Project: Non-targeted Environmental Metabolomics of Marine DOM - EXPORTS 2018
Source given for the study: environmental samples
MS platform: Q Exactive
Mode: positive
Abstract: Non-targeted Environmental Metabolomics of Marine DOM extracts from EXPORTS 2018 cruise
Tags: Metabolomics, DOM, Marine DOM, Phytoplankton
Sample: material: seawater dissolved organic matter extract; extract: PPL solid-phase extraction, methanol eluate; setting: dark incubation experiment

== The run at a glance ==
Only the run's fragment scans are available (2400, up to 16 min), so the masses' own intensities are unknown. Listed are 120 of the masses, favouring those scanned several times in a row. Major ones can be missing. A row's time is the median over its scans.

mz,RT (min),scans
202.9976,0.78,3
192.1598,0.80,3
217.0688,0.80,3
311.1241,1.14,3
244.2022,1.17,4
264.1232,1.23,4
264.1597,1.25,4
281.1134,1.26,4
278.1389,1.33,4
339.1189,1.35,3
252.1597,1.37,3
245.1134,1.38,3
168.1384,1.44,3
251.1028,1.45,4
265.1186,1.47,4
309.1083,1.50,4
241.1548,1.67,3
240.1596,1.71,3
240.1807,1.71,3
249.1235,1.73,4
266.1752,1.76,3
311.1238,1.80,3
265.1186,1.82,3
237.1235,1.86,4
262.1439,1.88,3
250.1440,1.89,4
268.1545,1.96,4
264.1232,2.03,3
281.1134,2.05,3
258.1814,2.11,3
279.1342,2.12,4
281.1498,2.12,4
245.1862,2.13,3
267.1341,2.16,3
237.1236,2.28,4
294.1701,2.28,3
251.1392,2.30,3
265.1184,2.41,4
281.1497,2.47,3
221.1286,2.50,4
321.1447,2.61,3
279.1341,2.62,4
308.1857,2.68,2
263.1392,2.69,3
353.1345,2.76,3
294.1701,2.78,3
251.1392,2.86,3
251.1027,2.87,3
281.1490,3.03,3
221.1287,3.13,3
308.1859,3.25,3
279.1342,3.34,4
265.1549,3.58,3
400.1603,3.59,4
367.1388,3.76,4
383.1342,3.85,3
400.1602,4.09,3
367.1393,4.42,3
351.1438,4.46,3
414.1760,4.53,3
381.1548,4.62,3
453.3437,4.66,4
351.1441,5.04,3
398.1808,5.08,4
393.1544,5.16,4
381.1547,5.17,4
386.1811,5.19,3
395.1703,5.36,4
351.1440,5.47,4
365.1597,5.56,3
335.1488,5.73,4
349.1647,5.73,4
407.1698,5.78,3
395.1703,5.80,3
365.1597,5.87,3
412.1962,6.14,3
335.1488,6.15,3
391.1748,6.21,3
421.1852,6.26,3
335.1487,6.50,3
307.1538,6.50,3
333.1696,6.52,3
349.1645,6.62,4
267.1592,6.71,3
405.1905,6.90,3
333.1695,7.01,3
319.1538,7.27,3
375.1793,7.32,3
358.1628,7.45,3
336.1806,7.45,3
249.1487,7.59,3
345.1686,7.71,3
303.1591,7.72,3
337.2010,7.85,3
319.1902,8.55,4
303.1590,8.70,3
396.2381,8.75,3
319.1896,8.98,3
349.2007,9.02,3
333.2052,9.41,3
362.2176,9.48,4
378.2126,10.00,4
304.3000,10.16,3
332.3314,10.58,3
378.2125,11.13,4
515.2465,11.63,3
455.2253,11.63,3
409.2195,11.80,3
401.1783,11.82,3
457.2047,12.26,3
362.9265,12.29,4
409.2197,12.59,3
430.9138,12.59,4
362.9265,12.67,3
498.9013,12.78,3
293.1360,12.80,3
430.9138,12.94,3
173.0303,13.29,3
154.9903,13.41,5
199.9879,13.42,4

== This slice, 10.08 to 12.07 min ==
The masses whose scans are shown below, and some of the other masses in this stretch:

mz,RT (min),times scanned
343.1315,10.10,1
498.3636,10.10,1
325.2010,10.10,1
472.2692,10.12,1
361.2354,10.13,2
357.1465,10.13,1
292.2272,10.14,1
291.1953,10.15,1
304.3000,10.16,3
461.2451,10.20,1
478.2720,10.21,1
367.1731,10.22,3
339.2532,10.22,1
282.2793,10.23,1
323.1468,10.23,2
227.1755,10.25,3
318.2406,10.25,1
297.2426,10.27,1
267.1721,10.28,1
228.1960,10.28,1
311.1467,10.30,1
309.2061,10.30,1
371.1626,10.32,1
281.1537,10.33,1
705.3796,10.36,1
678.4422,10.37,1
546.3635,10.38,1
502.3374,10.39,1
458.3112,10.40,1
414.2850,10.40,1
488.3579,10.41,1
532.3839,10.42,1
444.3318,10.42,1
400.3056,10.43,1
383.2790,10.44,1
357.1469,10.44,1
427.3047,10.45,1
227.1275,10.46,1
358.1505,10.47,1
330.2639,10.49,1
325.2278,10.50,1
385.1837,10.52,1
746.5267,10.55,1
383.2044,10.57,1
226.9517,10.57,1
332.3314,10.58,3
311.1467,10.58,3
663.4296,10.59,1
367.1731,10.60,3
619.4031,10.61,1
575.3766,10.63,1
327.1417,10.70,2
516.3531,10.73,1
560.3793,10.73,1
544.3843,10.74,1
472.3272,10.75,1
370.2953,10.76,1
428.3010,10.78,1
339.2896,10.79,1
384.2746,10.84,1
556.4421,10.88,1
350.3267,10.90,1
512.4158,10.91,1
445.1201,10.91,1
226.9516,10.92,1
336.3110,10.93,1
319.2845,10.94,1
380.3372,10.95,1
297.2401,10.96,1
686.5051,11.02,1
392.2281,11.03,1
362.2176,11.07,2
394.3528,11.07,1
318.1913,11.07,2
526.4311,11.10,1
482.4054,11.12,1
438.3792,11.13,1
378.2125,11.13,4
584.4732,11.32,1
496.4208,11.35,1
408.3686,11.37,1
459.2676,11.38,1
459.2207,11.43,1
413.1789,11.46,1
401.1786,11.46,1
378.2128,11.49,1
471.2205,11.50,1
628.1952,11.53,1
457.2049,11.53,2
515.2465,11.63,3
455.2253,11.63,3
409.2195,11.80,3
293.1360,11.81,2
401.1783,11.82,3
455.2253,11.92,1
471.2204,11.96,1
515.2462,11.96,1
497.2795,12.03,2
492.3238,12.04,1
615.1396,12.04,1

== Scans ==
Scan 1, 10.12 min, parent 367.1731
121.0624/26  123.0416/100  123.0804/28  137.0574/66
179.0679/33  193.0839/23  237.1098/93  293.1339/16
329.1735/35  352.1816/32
Ion formula probably C17H28NaO7+. Estimated probability 0.76.
Peak assignments:
m/z 237.1098 C11H18NaO4+
m/z 193.0839 C9H14NaO3+
m/z 179.0679 C8H12NaO3+
m/z 137.0574 C6H10NaO2+
m/z 123.0416 C5H8NaO2+
m/z 121.0624 C6H10NaO+

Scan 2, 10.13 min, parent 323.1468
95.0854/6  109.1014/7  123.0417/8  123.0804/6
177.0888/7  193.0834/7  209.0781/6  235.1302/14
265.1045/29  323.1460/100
Ion formula probably C15H24NaO6+. Estimated probability 0.81.
Peak assignments:
m/z 323.1460 C15H24NaO6+ (precursor)
m/z 265.1045 C12H18NaO5+ (C3H6O lost)
m/z 235.1302 C12H20NaO3+ (C3H4O3 lost)
m/z 209.0781 C9H14NaO4+
m/z 193.0834 C9H14NaO3+
m/z 177.0888 C9H14NaO2+
m/z 123.0417 C5H8NaO2+
m/z 109.1014 C8H13+
m/z 95.0854 C7H11+

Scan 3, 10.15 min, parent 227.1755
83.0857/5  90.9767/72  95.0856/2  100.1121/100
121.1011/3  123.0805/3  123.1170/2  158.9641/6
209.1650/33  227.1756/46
Tentatively 1,8-diazacyclotetradecane-2,7-dione, O=C1CCCCC(=O)NCCCCCCN1 (C12H22N2O2, [M+H]+). This scan alone may not settle the call. Estimated probability 0.59.
Structure candidates for C12H22N2O2 [M+H]+, most likely first:
1,8-diazacyclotetradecane-2,7-dione, O=C1CCCCC(=O)NCCCCCCN1, p=59%
something else, p=41%
Peak assignments:
m/z 227.1756 C12H23N2O2+ (precursor)
m/z 209.1650 C12H21N2O+ (H2O lost)
m/z 100.1121 C6H14N+
m/z 83.0857 C6H11+

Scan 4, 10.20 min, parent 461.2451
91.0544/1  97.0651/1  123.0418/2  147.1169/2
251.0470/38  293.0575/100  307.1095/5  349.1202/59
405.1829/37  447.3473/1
Likely formula C26H37O5P ([M+H]+, ion C26H38O5P+). Estimated probability 0.90.
Peak assignments:
m/z 405.1829 C22H30O5P+ (C4H8 lost)
m/z 349.1202 C18H22O5P+
m/z 307.1095 C16H20O4P+
m/z 293.0575 C14H14O5P+
m/z 251.0470 C12H12O4P+

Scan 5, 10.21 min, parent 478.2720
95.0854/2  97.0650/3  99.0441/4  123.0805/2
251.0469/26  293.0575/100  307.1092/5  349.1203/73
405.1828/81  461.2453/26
Elutes with scan 4, and the two masses fit one molecule, C26H37O5P, as [M+H]+ there and [M+NH4]+ here. The ion is then C26H41NO5P+.
Peak assignments:
m/z 461.2453 C26H38O5P+ (NH3 lost)
m/z 405.1828 C22H30O5P+ (C4H11N lost)
m/z 349.1203 C18H22O5P+
m/z 307.1092 C16H20O4P+
m/z 293.0575 C14H14O5P+
m/z 251.0469 C12H12O4P+

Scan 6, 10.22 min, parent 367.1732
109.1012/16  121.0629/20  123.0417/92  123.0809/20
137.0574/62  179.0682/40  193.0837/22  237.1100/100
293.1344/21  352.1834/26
Ion formula probably C17H28NaO7+. Estimated probability 0.76.
Peak assignments:
m/z 237.1100 C11H18NaO4+
m/z 193.0837 C9H14NaO3+
m/z 179.0682 C8H12NaO3+
m/z 137.0574 C6H10NaO2+
m/z 123.0417 C5H8NaO2+
m/z 121.0629 C6H10NaO+
m/z 109.1012 C8H13+

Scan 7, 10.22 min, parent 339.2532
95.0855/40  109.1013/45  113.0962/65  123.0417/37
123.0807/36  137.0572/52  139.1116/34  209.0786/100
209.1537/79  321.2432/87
The ion is C20H35O4+. Estimated probability 1.00.
Peak assignments:
m/z 321.2432 C20H33O3+ (H2O lost)
m/z 209.1537 C13H21O2+
m/z 139.1116 C9H15O+
m/z 113.0962 C7H13O+
m/z 109.1013 C8H13+
m/z 95.0855 C7H11+

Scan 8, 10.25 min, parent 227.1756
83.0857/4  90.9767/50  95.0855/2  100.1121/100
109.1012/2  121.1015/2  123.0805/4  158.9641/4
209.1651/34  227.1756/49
Tentatively 1,8-diazacyclotetradecane-2,7-dione, O=C1CCCCC(=O)NCCCCCCN1 (C12H22N2O2, [M+H]+). This scan alone may not settle the call. Estimated probability 0.59.
Structure candidates for C12H22N2O2 [M+H]+, most likely first:
1,8-diazacyclotetradecane-2,7-dione, O=C1CCCCC(=O)NCCCCCCN1, p=59%
something else, p=41%
Peak assignments:
m/z 227.1756 C12H23N2O2+ (precursor)
m/z 209.1651 C12H21N2O+ (H2O lost)
m/z 100.1121 C6H14N+
m/z 83.0857 C6H11+

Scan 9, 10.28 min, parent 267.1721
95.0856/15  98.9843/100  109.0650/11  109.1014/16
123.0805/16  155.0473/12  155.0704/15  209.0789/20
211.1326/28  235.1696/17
[M+H]+ of C12H27O4P; a weak lead is Tributyl phosphate, CCCCOP(=O)(OCCCC)OCCCC or something close to it. Estimated probability 0.52. Likely class: Organic phosphoric acids and derivatives.
Structure candidates for C12H27O4P [M+H]+, most likely first:
Tributyl phosphate, CCCCOP(=O)(OCCCC)OCCCC, p=32%
Triisobutyl phosphate, CC(C)COP(=O)(OCC(C)C)OCC(C)C, p=6%
tributan-2-yl phosphate, CCC(C)OP(=O)(OC(C)CC)OC(C)CC, p=4%
something else, p=58%
Peak assignments:
m/z 155.0473 C4H12O4P+
m/z 109.1014 C8H13+
m/z 109.0650 C7H9O+
m/z 98.9843 H4O4P+
m/z 95.0856 C7H11+

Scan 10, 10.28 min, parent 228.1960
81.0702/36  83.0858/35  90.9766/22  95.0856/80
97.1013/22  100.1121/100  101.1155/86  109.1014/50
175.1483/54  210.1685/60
Likely formula C13H25NO2 ([M+H]+, ion C13H26NO2+). Estimated probability 0.87.
Peak assignments:
m/z 175.1483 C13H19+ (2 H2O + NH3 lost)
m/z 109.1014 C8H13+
m/z 100.1121 C6H14N+
m/z 97.1013 C7H13+
m/z 95.0856 C7H11+
m/z 83.0858 C6H11+
m/z 81.0702 C6H9+

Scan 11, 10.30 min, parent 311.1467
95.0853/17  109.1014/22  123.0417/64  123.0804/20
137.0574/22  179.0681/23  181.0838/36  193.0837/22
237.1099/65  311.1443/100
Low-mass fragments fit 109.1014 C8H13+, 95.0853 C7H11+. Candidate ion formulas, none certain: C14H24NaO6+ 0.12.

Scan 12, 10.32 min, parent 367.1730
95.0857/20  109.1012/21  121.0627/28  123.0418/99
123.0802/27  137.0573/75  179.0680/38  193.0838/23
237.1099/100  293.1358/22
Ion formula probably C17H28NaO7+. Estimated probability 0.76.
Peak assignments:
m/z 293.1358 C14H22NaO5+ (C3H6O2 lost)
m/z 237.1099 C11H18NaO4+
m/z 193.0838 C9H14NaO3+
m/z 179.0680 C8H12NaO3+
m/z 137.0573 C6H10NaO2+
m/z 123.0418 C5H8NaO2+
m/z 121.0627 C6H10NaO+
m/z 109.1012 C8H13+
m/z 95.0857 C7H11+

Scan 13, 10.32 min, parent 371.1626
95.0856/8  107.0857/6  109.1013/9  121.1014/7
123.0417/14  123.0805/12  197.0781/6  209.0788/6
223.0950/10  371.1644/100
Low-mass fragments fit 121.1014 C9H13+, 109.1013 C8H13+, 107.0857 C8H11+, 95.0856 C7H11+.

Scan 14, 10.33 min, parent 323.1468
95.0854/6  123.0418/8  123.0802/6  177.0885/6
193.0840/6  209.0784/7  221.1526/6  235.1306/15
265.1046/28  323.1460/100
Likely formula C15H24O6 ([M+Na]+, ion C15H24NaO6+). Estimated probability 0.83.
Peak assignments:
m/z 323.1460 C15H24NaO6+ (precursor)
m/z 265.1046 C12H18NaO5+ (C3H6O lost)
m/z 235.1306 C12H20NaO3+ (C3H4O3 lost)
m/z 209.0784 C9H14NaO4+
m/z 193.0840 C9H14NaO3+
m/z 177.0885 C9H14NaO2+
m/z 123.0418 C5H8NaO2+
m/z 95.0854 C7H11+

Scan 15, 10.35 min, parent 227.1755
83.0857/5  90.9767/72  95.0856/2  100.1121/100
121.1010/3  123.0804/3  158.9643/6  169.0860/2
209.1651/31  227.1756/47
Tentatively 1,8-diazacyclotetradecane-2,7-dione, O=C1CCCCC(=O)NCCCCCCN1 (C12H22N2O2, [M+H]+). This scan alone may not settle the call. Estimated probability 0.59.
Structure candidates for C12H22N2O2 [M+H]+, most likely first:
1,8-diazacyclotetradecane-2,7-dione, O=C1CCCCC(=O)NCCCCCCN1, p=59%
something else, p=41%
Peak assignments:
m/z 227.1756 C12H23N2O2+ (precursor)
m/z 209.1651 C12H21N2O+ (H2O lost)
m/z 100.1121 C6H14N+
m/z 83.0857 C6H11+

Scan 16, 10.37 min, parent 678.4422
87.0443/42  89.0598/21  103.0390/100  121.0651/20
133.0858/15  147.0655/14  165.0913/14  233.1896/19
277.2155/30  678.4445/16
Likely formula C34H60O12 ([M+NH4]+, ion C34H64NO12+). Estimated probability 0.98.
Structure candidates for C34H60O12 [M+NH4]+, most likely first:
CC(C)(C)CC(C)(C)c1ccc(OCCOCCOCCOCCOCCOCCOCCOCCOCCOCC(=O)O)cc1 (in silico), p=13%
CCCCCCCCc1ccc(OCCOCCOCCOCCOCCOCCOCCOCCOCCOCC(=O)O)cc1, p=9%
something else, p=78%
Peak assignments:
m/z 678.4445 C34H64NO12+ (precursor)
m/z 277.2155 C18H29O2+
m/z 233.1896 C16H25O+
m/z 165.0913 C10H13O2+
m/z 147.0655 C6H11O4+
m/z 133.0858 C6H13O3+
m/z 121.0651 C8H9O+
m/z 103.0390 C4H7O3+
m/z 89.0598 C4H9O2+
m/z 87.0443 C4H7O2+

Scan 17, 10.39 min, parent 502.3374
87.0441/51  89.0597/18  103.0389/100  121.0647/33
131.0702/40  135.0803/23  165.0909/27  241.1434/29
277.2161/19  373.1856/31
Tentatively CC(C)(C)CC(C)(C)c1ccc(OCCOCCOCCOCCOCCOCC(=O)O)cc1 (C26H44O8, [M+NH4]+). Estimated probability 0.59.
Structure candidates for C26H44O8 [M+NH4]+, most likely first:
CC(C)(C)CC(C)(C)c1ccc(OCCOCCOCCOCCOCCOCC(=O)O)cc1, p=59%
CCCCCCCCc1ccc(OCCOCCOCCOCCOCCOCC(=O)O)cc1, p=12%
CCCCCC(C)(C)c1ccc(OCCOCCOCCOCCOCCOCC(=O)O)cc1, p=3%
something else, p=26%
Peak assignments:
m/z 373.1856 C18H29O8+
m/z 277.2161 C18H29O2+
m/z 241.1434 C13H21O4+
m/z 165.0909 C10H13O2+
m/z 135.0803 C9H11O+
m/z 131.0702 C6H11O3+
m/z 121.0647 C8H9O+
m/z 103.0389 C4H7O3+
m/z 89.0597 C4H9O2+
m/z 87.0441 C4H7O2+

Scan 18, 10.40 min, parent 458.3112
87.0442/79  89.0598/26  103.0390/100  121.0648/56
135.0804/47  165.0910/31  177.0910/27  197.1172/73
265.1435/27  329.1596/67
Likely formula C24H40O7 ([M+NH4]+, ion C24H44NO7+). Estimated probability 0.83.
Structure candidates for C24H40O7 [M+NH4]+, most likely first:
CC(C)(C)CC(C)(C)c1ccc(OCCOCCOCCOCCOCC(=O)O)cc1 (in silico), p=12%
CCCCCC(C)(C)c1ccc(OCCOCCOCCOCCOCC(=O)O)cc1, p=10%
something else, p=78%
Peak assignments:
m/z 329.1596 C16H25O7+
m/z 197.1172 C11H17O3+
m/z 177.0910 C11H13O2+
m/z 165.0910 C10H13O2+
m/z 135.0804 C9H11O+
m/z 121.0648 C8H9O+
m/z 103.0390 C4H7O3+
m/z 87.0442 C4H7O2+

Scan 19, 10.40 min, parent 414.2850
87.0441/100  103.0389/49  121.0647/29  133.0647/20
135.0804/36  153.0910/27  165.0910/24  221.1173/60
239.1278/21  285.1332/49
The ion is C22H40NO6+. Estimated probability 0.93.
Peak assignments:
m/z 285.1332 C14H21O6+
m/z 239.1278 C13H19O4+
m/z 221.1173 C13H17O3+
m/z 165.0910 C10H13O2+
m/z 153.0910 C9H13O2+
m/z 135.0804 C9H11O+
m/z 133.0647 C9H9O+
m/z 121.0647 C8H9O+
m/z 103.0389 C4H7O3+
m/z 87.0441 C4H7O2+

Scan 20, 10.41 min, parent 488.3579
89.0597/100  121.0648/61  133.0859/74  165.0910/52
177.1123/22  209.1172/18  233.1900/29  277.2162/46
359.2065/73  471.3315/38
Likely CC(C)(C)CC(C)(C)c1ccc(OCCOCCOCCOCCOCCOCCO)cc1 (C26H46O7, [M+NH4]+). Estimated probability 0.78. Likely class: Benzene and substituted derivatives.
Structure candidates for C26H46O7 [M+NH4]+, most likely first:
CC(C)(C)CC(C)(C)c1ccc(OCCOCCOCCOCCOCCOCCO)cc1, p=78%
something else, p=22%
Peak assignments:
m/z 471.3315 C26H47O7+ (NH3 lost)
m/z 359.2065 C18H31O7+ (piece *c1ccc(OCCOCCOCCOCCOCCOCCO)cc1)
m/z 233.1900 C16H25O+ (piece *CCOc1ccc(C(C)(C)CC(C)(C)C)cc1)
m/z 209.1172 C12H17O3+
m/z 165.0910 C10H13O2+
m/z 121.0648 C8H9O+

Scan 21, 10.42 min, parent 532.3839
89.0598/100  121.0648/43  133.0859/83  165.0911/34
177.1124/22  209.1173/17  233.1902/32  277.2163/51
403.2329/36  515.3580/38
Likely CC(C)(C)CC(C)(C)c1ccc(OCCOCCOCCOCCOCCOCCOCCO)cc1 (C28H50O8, [M+NH4]+). Estimated probability 0.74. Likely class: Benzene and substituted derivatives.
Structure candidates for C28H50O8 [M+NH4]+, most likely first:
CC(C)(C)CC(C)(C)c1ccc(OCCOCCOCCOCCOCCOCCOCCO)cc1, p=74%
something else, p=26%
Peak assignments:
m/z 515.3580 C28H51O8+ (NH3 lost)
m/z 403.2329 C20H35O8+ (piece *c1ccc(OCCOCCOCCOCCOCCOCCOCCO)cc1)
m/z 277.2163 C18H29O2+ (piece *CCOCCOc1ccc(C(C)(C)CC(C)(C)C)cc1)
m/z 233.1902 C16H25O+ (piece *CCOc1ccc(C(C)(C)CC(C)(C)C)cc1)
m/z 209.1173 C12H17O3+
m/z 165.0911 C10H13O2+
m/z 121.0648 C8H9O+

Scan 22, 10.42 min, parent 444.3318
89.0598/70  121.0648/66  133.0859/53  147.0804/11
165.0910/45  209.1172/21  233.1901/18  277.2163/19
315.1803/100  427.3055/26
Likely CC(C)(C)CC(C)(C)c1ccc(OCCOCCOCCOCCOCCO)cc1 (C24H42O6, [M+NH4]+). Estimated probability 0.77. Likely class: Benzene and substituted derivatives.
Structure candidates for C24H42O6 [M+NH4]+, most likely first:
CC(C)(C)CC(C)(C)c1ccc(OCCOCCOCCOCCOCCO)cc1, p=77%
something else, p=23%
Peak assignments:
m/z 427.3055 C24H43O6+ (NH3 lost)
m/z 315.1803 C16H27O6+ (piece *c1ccc(OCCOCCOCCOCCOCCO)cc1)
m/z 233.1901 C16H25O+ (piece *CCOc1ccc(C(C)(C)CC(C)(C)C)cc1)
m/z 209.1172 C12H17O3+
m/z 165.0910 C10H13O2+
m/z 147.0804 C10H11O+
m/z 121.0648 C8H9O+

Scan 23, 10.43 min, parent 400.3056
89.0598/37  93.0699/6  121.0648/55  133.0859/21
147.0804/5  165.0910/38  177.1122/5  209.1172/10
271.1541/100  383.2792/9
Likely Triton X-45(n=4), CC(C)(C)CC(C)(C)c1ccc(OCCOCCOCCOCCO)cc1 (C22H38O5, [M+NH4]+). Estimated probability 0.79. Likely class: Benzene and substituted derivatives.
Structure candidates for C22H38O5 [M+NH4]+, most likely first:
Triton X-45(n=4), CC(C)(C)CC(C)(C)c1ccc(OCCOCCOCCOCCO)cc1, p=79%
something else, p=21%
Peak assignments:
m/z 383.2792 C22H39O5+ (NH3 lost)
m/z 271.1541 C14H23O5+ (piece *c1ccc(OCCOCCOCCOCCO)cc1)
m/z 209.1172 C12H17O3+
m/z 165.0910 C10H13O2+
m/z 147.0804 C10H11O+
m/z 121.0648 C8H9O+
m/z 93.0699 C7H9+

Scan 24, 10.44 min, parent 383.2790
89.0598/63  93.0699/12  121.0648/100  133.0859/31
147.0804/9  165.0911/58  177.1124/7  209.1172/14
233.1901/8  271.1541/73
Appears at about the same time as scan 23, and together they fit one molecule, C22H38O5, as [M+NH4]+ there and [M+H]+ here. Likely Triton X-45(n=4), CC(C)(C)CC(C)(C)c1ccc(OCCOCCOCCOCCO)cc1 (C22H38O5, [M+H]+). Estimated probability 0.76. Likely class: Benzene and substituted derivatives.
Structure candidates for C22H38O5 [M+H]+, most likely first:
Triton X-45(n=4), CC(C)(C)CC(C)(C)c1ccc(OCCOCCOCCOCCO)cc1, p=76%
something else, p=24%
Peak assignments:
m/z 271.1541 C14H23O5+ (piece *c1ccc(OCCOCCOCCOCCO)cc1)
m/z 233.1901 C16H25O+ (piece *CCOc1ccc(C(C)(C)CC(C)(C)C)cc1)
m/z 209.1172 C12H17O3+
m/z 165.0911 C10H13O2+
m/z 147.0804 C10H11O+
m/z 121.0648 C8H9O+
m/z 93.0699 C7H9+

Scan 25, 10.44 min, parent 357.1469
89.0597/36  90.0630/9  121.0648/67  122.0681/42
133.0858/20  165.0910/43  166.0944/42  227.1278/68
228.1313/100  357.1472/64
Low-mass fragments fit 133.0858 C6H13O3+, 121.0648 C8H9O+, 89.0597 C4H9O2+.

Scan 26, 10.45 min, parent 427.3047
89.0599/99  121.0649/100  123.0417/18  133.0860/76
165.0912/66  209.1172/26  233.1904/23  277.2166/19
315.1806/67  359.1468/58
Appears at about the same time as scan 22, and together they fit one molecule, C24H42O6, as [M+NH4]+ there and [M+H]+ here. [M+H]+ of C24H42O6; a weak lead is CC(C)(C)CC(C)(C)c1ccc(OCCOCCOCCOCCOCCO)cc1 or something close to it. Estimated probability 0.51.
Structure candidates for C24H42O6 [M+H]+, most likely first:
CC(C)(C)CC(C)(C)c1ccc(OCCOCCOCCOCCOCCO)cc1, p=27%
CCCCCCCCc1ccc(OCCOCCOCCOCCOCCO)cc1, p=3%
something else, p=70%
Peak assignments:
m/z 315.1806 C16H27O6+
m/z 277.2166 C18H29O2+
m/z 233.1904 C16H25O+
m/z 209.1172 C12H17O3+
m/z 165.0912 C10H13O2+
m/z 121.0649 C8H9O+

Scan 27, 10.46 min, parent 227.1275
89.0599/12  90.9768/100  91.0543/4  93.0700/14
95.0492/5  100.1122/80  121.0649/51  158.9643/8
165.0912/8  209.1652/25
Ion formula probably C12H19O4+. Much of the strong signal is not assigned to this ion.

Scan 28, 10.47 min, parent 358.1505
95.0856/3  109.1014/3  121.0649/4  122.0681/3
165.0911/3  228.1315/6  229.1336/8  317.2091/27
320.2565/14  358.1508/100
Low-mass fragments fit 165.0911 C10H13O2+, 121.0649 C8H9O+, 109.1014 C8H13+, 95.0856 C7H11+.

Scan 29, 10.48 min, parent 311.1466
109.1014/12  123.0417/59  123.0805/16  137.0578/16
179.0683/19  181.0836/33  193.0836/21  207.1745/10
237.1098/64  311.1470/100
Likely formula C14H24O6 ([M+Na]+, ion C14H24NaO6+). Estimated probability 0.84.
Peak assignments:
m/z 311.1470 C14H24NaO6+ (precursor)
m/z 237.1098 C11H18NaO4+ (C3H6O2 lost)
m/z 193.0836 C9H14NaO3+
m/z 181.0836 C8H14NaO3+
m/z 179.0683 C8H12NaO3+
m/z 137.0578 C6H10NaO2+
m/z 123.0417 C5H8NaO2+
m/z 109.1014 C8H13+

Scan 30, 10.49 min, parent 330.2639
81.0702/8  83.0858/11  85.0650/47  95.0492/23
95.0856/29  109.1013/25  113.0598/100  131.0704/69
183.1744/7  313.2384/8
The ion is C18H36NO4+. Estimated probability 1.00.
Peak assignments:
m/z 313.2384 C18H33O4+ (NH3 lost)
m/z 183.1744 C12H23O+
m/z 131.0704 C6H11O3+
m/z 113.0598 C6H9O2+
m/z 109.1013 C8H13+
m/z 95.0856 C7H11+
m/z 95.0492 C6H7O+
m/z 85.0650 C5H9O+
m/z 83.0858 C6H11+
m/z 81.0702 C6H9+

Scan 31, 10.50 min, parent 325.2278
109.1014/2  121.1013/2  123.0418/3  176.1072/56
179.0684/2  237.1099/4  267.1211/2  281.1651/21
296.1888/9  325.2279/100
The ion is C21H29N2O+. Estimated probability 1.00. Likely class: Benzene and substituted derivatives.
Peak assignments:
m/z 325.2279 C21H29N2O+ (precursor)
m/z 296.1888 C19H24N2O+•
m/z 281.1651 C18H21N2O+ (C3H8 lost)
m/z 176.1072 C11H14NO+

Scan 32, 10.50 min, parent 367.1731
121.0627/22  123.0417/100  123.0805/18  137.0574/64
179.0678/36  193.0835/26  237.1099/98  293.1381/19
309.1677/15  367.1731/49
Likely formula C17H28O7 ([M+Na]+, ion C17H28NaO7+). Estimated probability 0.83.
Peak assignments:
m/z 367.1731 C17H28NaO7+ (precursor)
m/z 309.1677 C15H26NaO5+ (C2H2O2 lost)
m/z 293.1381 C16H21O5+
m/z 237.1099 C11H18NaO4+
m/z 193.0835 C9H14NaO3+
m/z 179.0678 C8H12NaO3+
m/z 137.0574 C6H10NaO2+
m/z 123.0417 C5H8NaO2+
m/z 121.0627 C6H10NaO+

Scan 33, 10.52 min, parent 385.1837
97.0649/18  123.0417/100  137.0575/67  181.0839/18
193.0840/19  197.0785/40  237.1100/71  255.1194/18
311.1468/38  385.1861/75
Low-mass fragments fit 97.0649 C6H9O+. Candidate ion formulas, none certain: C17H30NaO8+ 0.20.

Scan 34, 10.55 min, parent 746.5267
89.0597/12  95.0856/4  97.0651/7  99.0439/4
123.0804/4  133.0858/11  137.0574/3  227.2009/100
[M+NH4]+ of C36H72O14; a weak lead is CCCCCCCCCCCC(=O)OCCOCCOCCOCCOCCOCCOCCOCCOCCOCCOCCOCCO or something close to it. Estimated probability 0.58.
Peak assignments:
m/z 227.2009 C14H27O2+
m/z 133.0858 C6H13O3+
m/z 97.0651 C6H9O+
m/z 89.0597 C4H9O2+

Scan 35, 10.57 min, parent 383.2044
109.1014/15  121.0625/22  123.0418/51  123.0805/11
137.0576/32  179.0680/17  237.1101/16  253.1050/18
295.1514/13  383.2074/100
Low-mass fragments fit 109.1014 C8H13+. Candidate ion formulas, none certain: C18H32NaO7+ 0.14.

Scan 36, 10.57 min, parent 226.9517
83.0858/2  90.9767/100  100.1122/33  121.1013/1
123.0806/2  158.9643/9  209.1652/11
Likely salt cluster ion. Estimated probability 0.97.

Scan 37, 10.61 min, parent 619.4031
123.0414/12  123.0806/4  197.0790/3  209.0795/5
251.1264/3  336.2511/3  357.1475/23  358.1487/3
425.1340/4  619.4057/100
The ion is C30H60NaO11+. This ion alone may not settle the call.

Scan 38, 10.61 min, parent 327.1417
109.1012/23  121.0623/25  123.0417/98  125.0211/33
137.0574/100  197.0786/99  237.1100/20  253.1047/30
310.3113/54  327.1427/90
Ion formula probably C14H24NaO7+. Estimated probability 0.62.
Peak assignments:
m/z 327.1427 C14H24NaO7+ (precursor)
m/z 253.1047 C11H18NaO5+ (C3H6O2 lost)
m/z 237.1100 C11H18NaO4+ (C3H6O3 lost)
m/z 197.0786 C8H14NaO4+
m/z 137.0574 C6H10NaO2+
m/z 125.0211 C4H6NaO3+
m/z 123.0417 C5H8NaO2+
m/z 121.0623 C6H10NaO+
m/z 109.1012 C8H13+

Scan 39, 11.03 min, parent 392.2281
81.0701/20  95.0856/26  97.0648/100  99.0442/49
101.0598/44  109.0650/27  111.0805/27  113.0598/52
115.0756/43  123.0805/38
Likely formula C18H30O8 ([M+NH4]+, ion C18H34NO8+). Estimated probability 0.94.
Structure candidates for C18H30O8 [M+NH4]+, most likely first:
CC(OCC1CO1)C(OCC1CO1)C(OCC1CO1)C(C)OCC1CO1, p=7%
C(OCC(COCC1CO1)C(COCC1CO1)COCC1CO1)C1CO1, p=4%
something else, p=89%
Peak assignments:
m/z 115.0756 C6H11O2+
m/z 113.0598 C6H9O2+
m/z 111.0805 C7H11O+
m/z 109.0650 C7H9O+
m/z 101.0598 C5H9O2+
m/z 99.0442 C5H7O2+
m/z 97.0648 C6H9O+
m/z 95.0856 C7H11+
m/z 81.0701 C6H9+

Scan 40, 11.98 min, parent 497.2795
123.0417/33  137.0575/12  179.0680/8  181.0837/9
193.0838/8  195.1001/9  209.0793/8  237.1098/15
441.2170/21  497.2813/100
The ion is C28H43NaO4P+. This ion alone may not settle the call.

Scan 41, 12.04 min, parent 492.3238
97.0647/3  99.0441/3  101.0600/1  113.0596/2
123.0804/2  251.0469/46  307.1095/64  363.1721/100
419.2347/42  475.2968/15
Tentatively bis(2,4-ditert-butylphenyl) hydrogen phosphate, CC(C)(C)c1ccc(OP(=O)(O)Oc2ccc(C(C)(C)C)cc2C(C)(C)C)c(C(C)(C)C)c1 (C28H43O4P, [M+NH4]+). Estimated probability 0.63. Likely class: Organic phosphoric acids and derivatives.
Structure candidates for C28H43O4P [M+NH4]+, most likely first:
bis(2,4-ditert-butylphenyl) hydrogen phosphate, CC(C)(C)c1ccc(OP(=O)(O)Oc2ccc(C(C)(C)C)cc2C(C)(C)C)c(C(C)(C)C)c1, p=63%
bis(2,6-ditert-butylphenyl) hydrogen phosphate, CC(C)(C)c1cccc(C(C)(C)C)c1OP(=O)(O)Oc1c(C(C)(C)C)cccc1C(C)(C)C, p=4%
bis(3,5-ditert-butylphenyl) hydrogen phosphate, CC(C)(C)c1cc(OP(=O)(O)Oc2cc(C(C)(C)C)cc(C(C)(C)C)c2)cc(C(C)(C)C)c1, p=3%
something else, p=30%
Peak assignments:
m/z 475.2968 C28H44O4P+ (NH3 lost)
m/z 419.2347 C24H36O4P+ (C4H11N lost)
m/z 363.1721 C20H28O4P+
m/z 307.1095 C16H20O4P+
m/z 251.0469 C12H12O4P+

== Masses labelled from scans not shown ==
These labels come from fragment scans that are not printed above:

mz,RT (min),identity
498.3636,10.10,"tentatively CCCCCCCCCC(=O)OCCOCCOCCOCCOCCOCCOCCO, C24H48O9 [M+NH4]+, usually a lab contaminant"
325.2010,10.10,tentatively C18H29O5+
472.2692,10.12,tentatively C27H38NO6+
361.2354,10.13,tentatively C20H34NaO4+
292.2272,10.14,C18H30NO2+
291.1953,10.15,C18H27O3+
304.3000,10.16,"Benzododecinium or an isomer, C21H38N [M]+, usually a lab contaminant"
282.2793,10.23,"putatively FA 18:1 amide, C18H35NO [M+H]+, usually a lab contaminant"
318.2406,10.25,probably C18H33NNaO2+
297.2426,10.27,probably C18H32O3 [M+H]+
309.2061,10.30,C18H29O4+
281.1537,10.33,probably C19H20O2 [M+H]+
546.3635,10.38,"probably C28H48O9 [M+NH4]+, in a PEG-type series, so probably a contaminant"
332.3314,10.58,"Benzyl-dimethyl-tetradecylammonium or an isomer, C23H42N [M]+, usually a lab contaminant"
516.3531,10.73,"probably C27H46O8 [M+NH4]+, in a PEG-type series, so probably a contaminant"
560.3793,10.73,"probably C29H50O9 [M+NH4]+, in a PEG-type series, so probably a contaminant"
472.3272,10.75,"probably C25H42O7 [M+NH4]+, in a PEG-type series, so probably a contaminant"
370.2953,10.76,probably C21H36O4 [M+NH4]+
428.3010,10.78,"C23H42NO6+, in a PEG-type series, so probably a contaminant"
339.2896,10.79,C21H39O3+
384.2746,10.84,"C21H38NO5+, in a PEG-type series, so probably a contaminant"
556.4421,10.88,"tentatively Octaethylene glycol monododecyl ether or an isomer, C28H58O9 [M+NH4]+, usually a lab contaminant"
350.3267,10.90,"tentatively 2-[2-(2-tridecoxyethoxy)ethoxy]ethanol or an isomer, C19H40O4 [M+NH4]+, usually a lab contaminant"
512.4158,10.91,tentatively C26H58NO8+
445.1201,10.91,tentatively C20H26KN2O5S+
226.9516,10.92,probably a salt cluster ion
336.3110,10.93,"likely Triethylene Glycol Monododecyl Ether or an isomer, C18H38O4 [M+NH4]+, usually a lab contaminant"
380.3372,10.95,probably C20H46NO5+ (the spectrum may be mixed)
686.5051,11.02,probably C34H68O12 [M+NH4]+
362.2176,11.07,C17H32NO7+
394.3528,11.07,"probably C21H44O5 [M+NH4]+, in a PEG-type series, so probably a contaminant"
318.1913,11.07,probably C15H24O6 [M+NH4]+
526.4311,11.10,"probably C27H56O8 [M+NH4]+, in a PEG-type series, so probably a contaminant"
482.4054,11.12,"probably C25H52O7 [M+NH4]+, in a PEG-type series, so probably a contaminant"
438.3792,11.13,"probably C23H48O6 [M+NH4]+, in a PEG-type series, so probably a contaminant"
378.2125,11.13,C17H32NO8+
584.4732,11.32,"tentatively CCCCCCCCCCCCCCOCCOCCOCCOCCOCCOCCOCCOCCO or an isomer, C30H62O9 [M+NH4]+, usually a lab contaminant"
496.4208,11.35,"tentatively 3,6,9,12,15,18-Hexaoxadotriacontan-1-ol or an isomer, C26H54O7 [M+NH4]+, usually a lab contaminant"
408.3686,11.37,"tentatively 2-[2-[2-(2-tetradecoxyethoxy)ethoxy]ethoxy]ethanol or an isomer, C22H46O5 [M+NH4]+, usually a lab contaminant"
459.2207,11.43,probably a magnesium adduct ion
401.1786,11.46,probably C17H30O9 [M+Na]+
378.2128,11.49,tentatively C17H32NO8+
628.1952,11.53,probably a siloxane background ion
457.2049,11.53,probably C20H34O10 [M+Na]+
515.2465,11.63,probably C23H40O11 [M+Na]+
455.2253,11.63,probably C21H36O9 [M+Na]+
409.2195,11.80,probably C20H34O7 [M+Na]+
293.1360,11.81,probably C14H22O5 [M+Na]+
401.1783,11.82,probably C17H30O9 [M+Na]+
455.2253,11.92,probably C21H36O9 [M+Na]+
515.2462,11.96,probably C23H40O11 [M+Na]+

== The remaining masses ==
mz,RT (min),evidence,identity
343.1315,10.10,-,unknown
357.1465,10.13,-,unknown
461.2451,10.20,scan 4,probably C26H37O5P [M+H]+
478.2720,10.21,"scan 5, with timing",probably [M+NH4]+ of the molecule that gives 461.2451 (C26H37O5P)
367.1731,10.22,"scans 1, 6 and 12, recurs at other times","tentatively C17H28NaO7+ (perhaps background, or a peak's tail)"
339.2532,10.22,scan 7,C20H35O4+
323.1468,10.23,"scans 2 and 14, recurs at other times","probably C15H24O6 [M+Na]+ (perhaps background, or a peak's tail)"
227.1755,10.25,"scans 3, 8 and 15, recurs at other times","tentatively 1,8-diazacyclotetradecane-2,7-dione, C12H22N2O2 [M+H]+, usually a lab contaminant (perhaps background, or a peak's tail)"
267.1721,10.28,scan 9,"tentatively Tributyl phosphate or an isomer, C12H27O4P [M+H]+, usually a lab contaminant"
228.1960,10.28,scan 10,probably C13H25NO2 [M+H]+
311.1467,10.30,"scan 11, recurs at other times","unknown (perhaps background, or a peak's tail)"
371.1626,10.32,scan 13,unknown
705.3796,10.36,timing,probably [M+2Na-H]+ of the molecule that gives 678.4422 (C34H60O12)
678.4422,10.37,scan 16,probably C34H60O12 [M+NH4]+
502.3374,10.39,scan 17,"tentatively CC(C)(C)CC(C)(C)c1ccc(OCCOCCOCCOCCOCCOCC(=O)O)cc1, C26H44O8 [M+NH4]+, usually a lab contaminant"
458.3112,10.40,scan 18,"probably C24H40O7 [M+NH4]+, in a PEG-type series, so probably a contaminant"
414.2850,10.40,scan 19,"C22H40NO6+, in a PEG-type series, so probably a contaminant"
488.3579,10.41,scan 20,"likely CC(C)(C)CC(C)(C)c1ccc(OCCOCCOCCOCCOCCOCCO)cc1, C26H46O7 [M+NH4]+, usually a lab contaminant"
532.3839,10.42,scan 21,"likely CC(C)(C)CC(C)(C)c1ccc(OCCOCCOCCOCCOCCOCCOCCO)cc1, C28H50O8 [M+NH4]+, usually a lab contaminant"
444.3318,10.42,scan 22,"likely CC(C)(C)CC(C)(C)c1ccc(OCCOCCOCCOCCOCCO)cc1, C24H42O6 [M+NH4]+, usually a lab contaminant"
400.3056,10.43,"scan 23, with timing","probably [M+NH4]+ of the molecule that gives 383.2790 (likely Triton X-45(n=4)), usually a lab contaminant"
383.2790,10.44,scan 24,"likely Triton X-45(n=4), C22H38O5 [M+H]+, usually a lab contaminant"
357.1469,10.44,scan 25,unknown
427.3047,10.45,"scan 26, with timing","probably [M+H]+ of the molecule that gives 444.3318 (likely CC(C)(C)CC(C)(C)c1ccc(OCCOCCOCCOCCOCCO)cc1), usually a lab contaminant"
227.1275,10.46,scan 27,tentatively C12H19O4+ (the spectrum may be mixed)
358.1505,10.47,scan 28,unknown
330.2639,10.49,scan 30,C18H36NO4+
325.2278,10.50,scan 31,C21H29N2O+
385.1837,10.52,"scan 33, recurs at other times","unknown (perhaps background, or a peak's tail)"
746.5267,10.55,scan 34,"tentatively CCCCCCCCCCCC(=O)OCCOCCOCCOCCOCCOCCOCCOCCOCCOCCOCCOCCO or an isomer, C36H72O14 [M+NH4]+, usually a lab contaminant"
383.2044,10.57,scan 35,unknown
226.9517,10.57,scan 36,probably a salt cluster ion
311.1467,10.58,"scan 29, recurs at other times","probably C14H24O6 [M+Na]+ (perhaps background, or a peak's tail)"
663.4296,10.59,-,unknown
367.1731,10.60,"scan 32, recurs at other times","probably C17H28O7 [M+Na]+ (perhaps background, or a peak's tail)"
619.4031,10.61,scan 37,probably C30H60NaO11+
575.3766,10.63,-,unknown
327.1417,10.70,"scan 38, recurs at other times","tentatively C14H24NaO7+ (perhaps background, or a peak's tail)"
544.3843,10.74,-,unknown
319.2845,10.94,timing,"probably [M+H]+ of the molecule that gives 336.3110 (likely Triethylene Glycol Monododecyl Ether or an isomer), usually a lab contaminant"
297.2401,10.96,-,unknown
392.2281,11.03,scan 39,probably C18H30O8 [M+NH4]+
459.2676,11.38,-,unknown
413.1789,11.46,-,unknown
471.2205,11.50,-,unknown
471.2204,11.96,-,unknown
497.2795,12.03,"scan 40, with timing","probably [M+Na]+ of the molecule that gives 492.3238 (C28H43O4P), usually a lab contaminant"
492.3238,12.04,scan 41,"tentatively bis(2,4-ditert-butylphenyl) hydrogen phosphate, C28H43O4P [M+NH4]+, usually a lab contaminant"
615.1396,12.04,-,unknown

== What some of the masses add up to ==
- At 10.20 min, 2 masses probably come from one molecule, C26H37O5P: 461.2451 [M+H]+ and 478.2720 [M+NH4]+.
- At 10.37 min, 2 masses probably come from one molecule, C34H60O12: 678.4422 [M+NH4]+ and 705.3796 [M+2Na-H]+.
- At 10.42 min, 2 masses probably come from one molecule, likely CC(C)(C)CC(C)(C)c1ccc(OCCOCCOCCOCCOCCO)cc1 (C24H42O6), usually a lab contaminant: 444.3318 [M+NH4]+ and 427.3047 [M+H]+.
- At 10.44 min, 2 masses probably come from one molecule, likely Triton X-45(n=4) (C22H38O5), usually a lab contaminant: 383.2790 [M+H]+ and 400.3056 [M+NH4]+.
- At 10.93 min, 2 masses probably come from one molecule, likely Triethylene Glycol Monododecyl Ether or an isomer (C18H38O4), usually a lab contaminant: 336.3110 [M+NH4]+ and 319.2845 [M+H]+.
- At 12.04 min, 2 masses probably come from one molecule, tentatively bis(2,4-ditert-butylphenyl) hydrogen phosphate (C28H43O4P), usually a lab contaminant: 492.3238 [M+NH4]+ and 497.2795 [M+Na]+.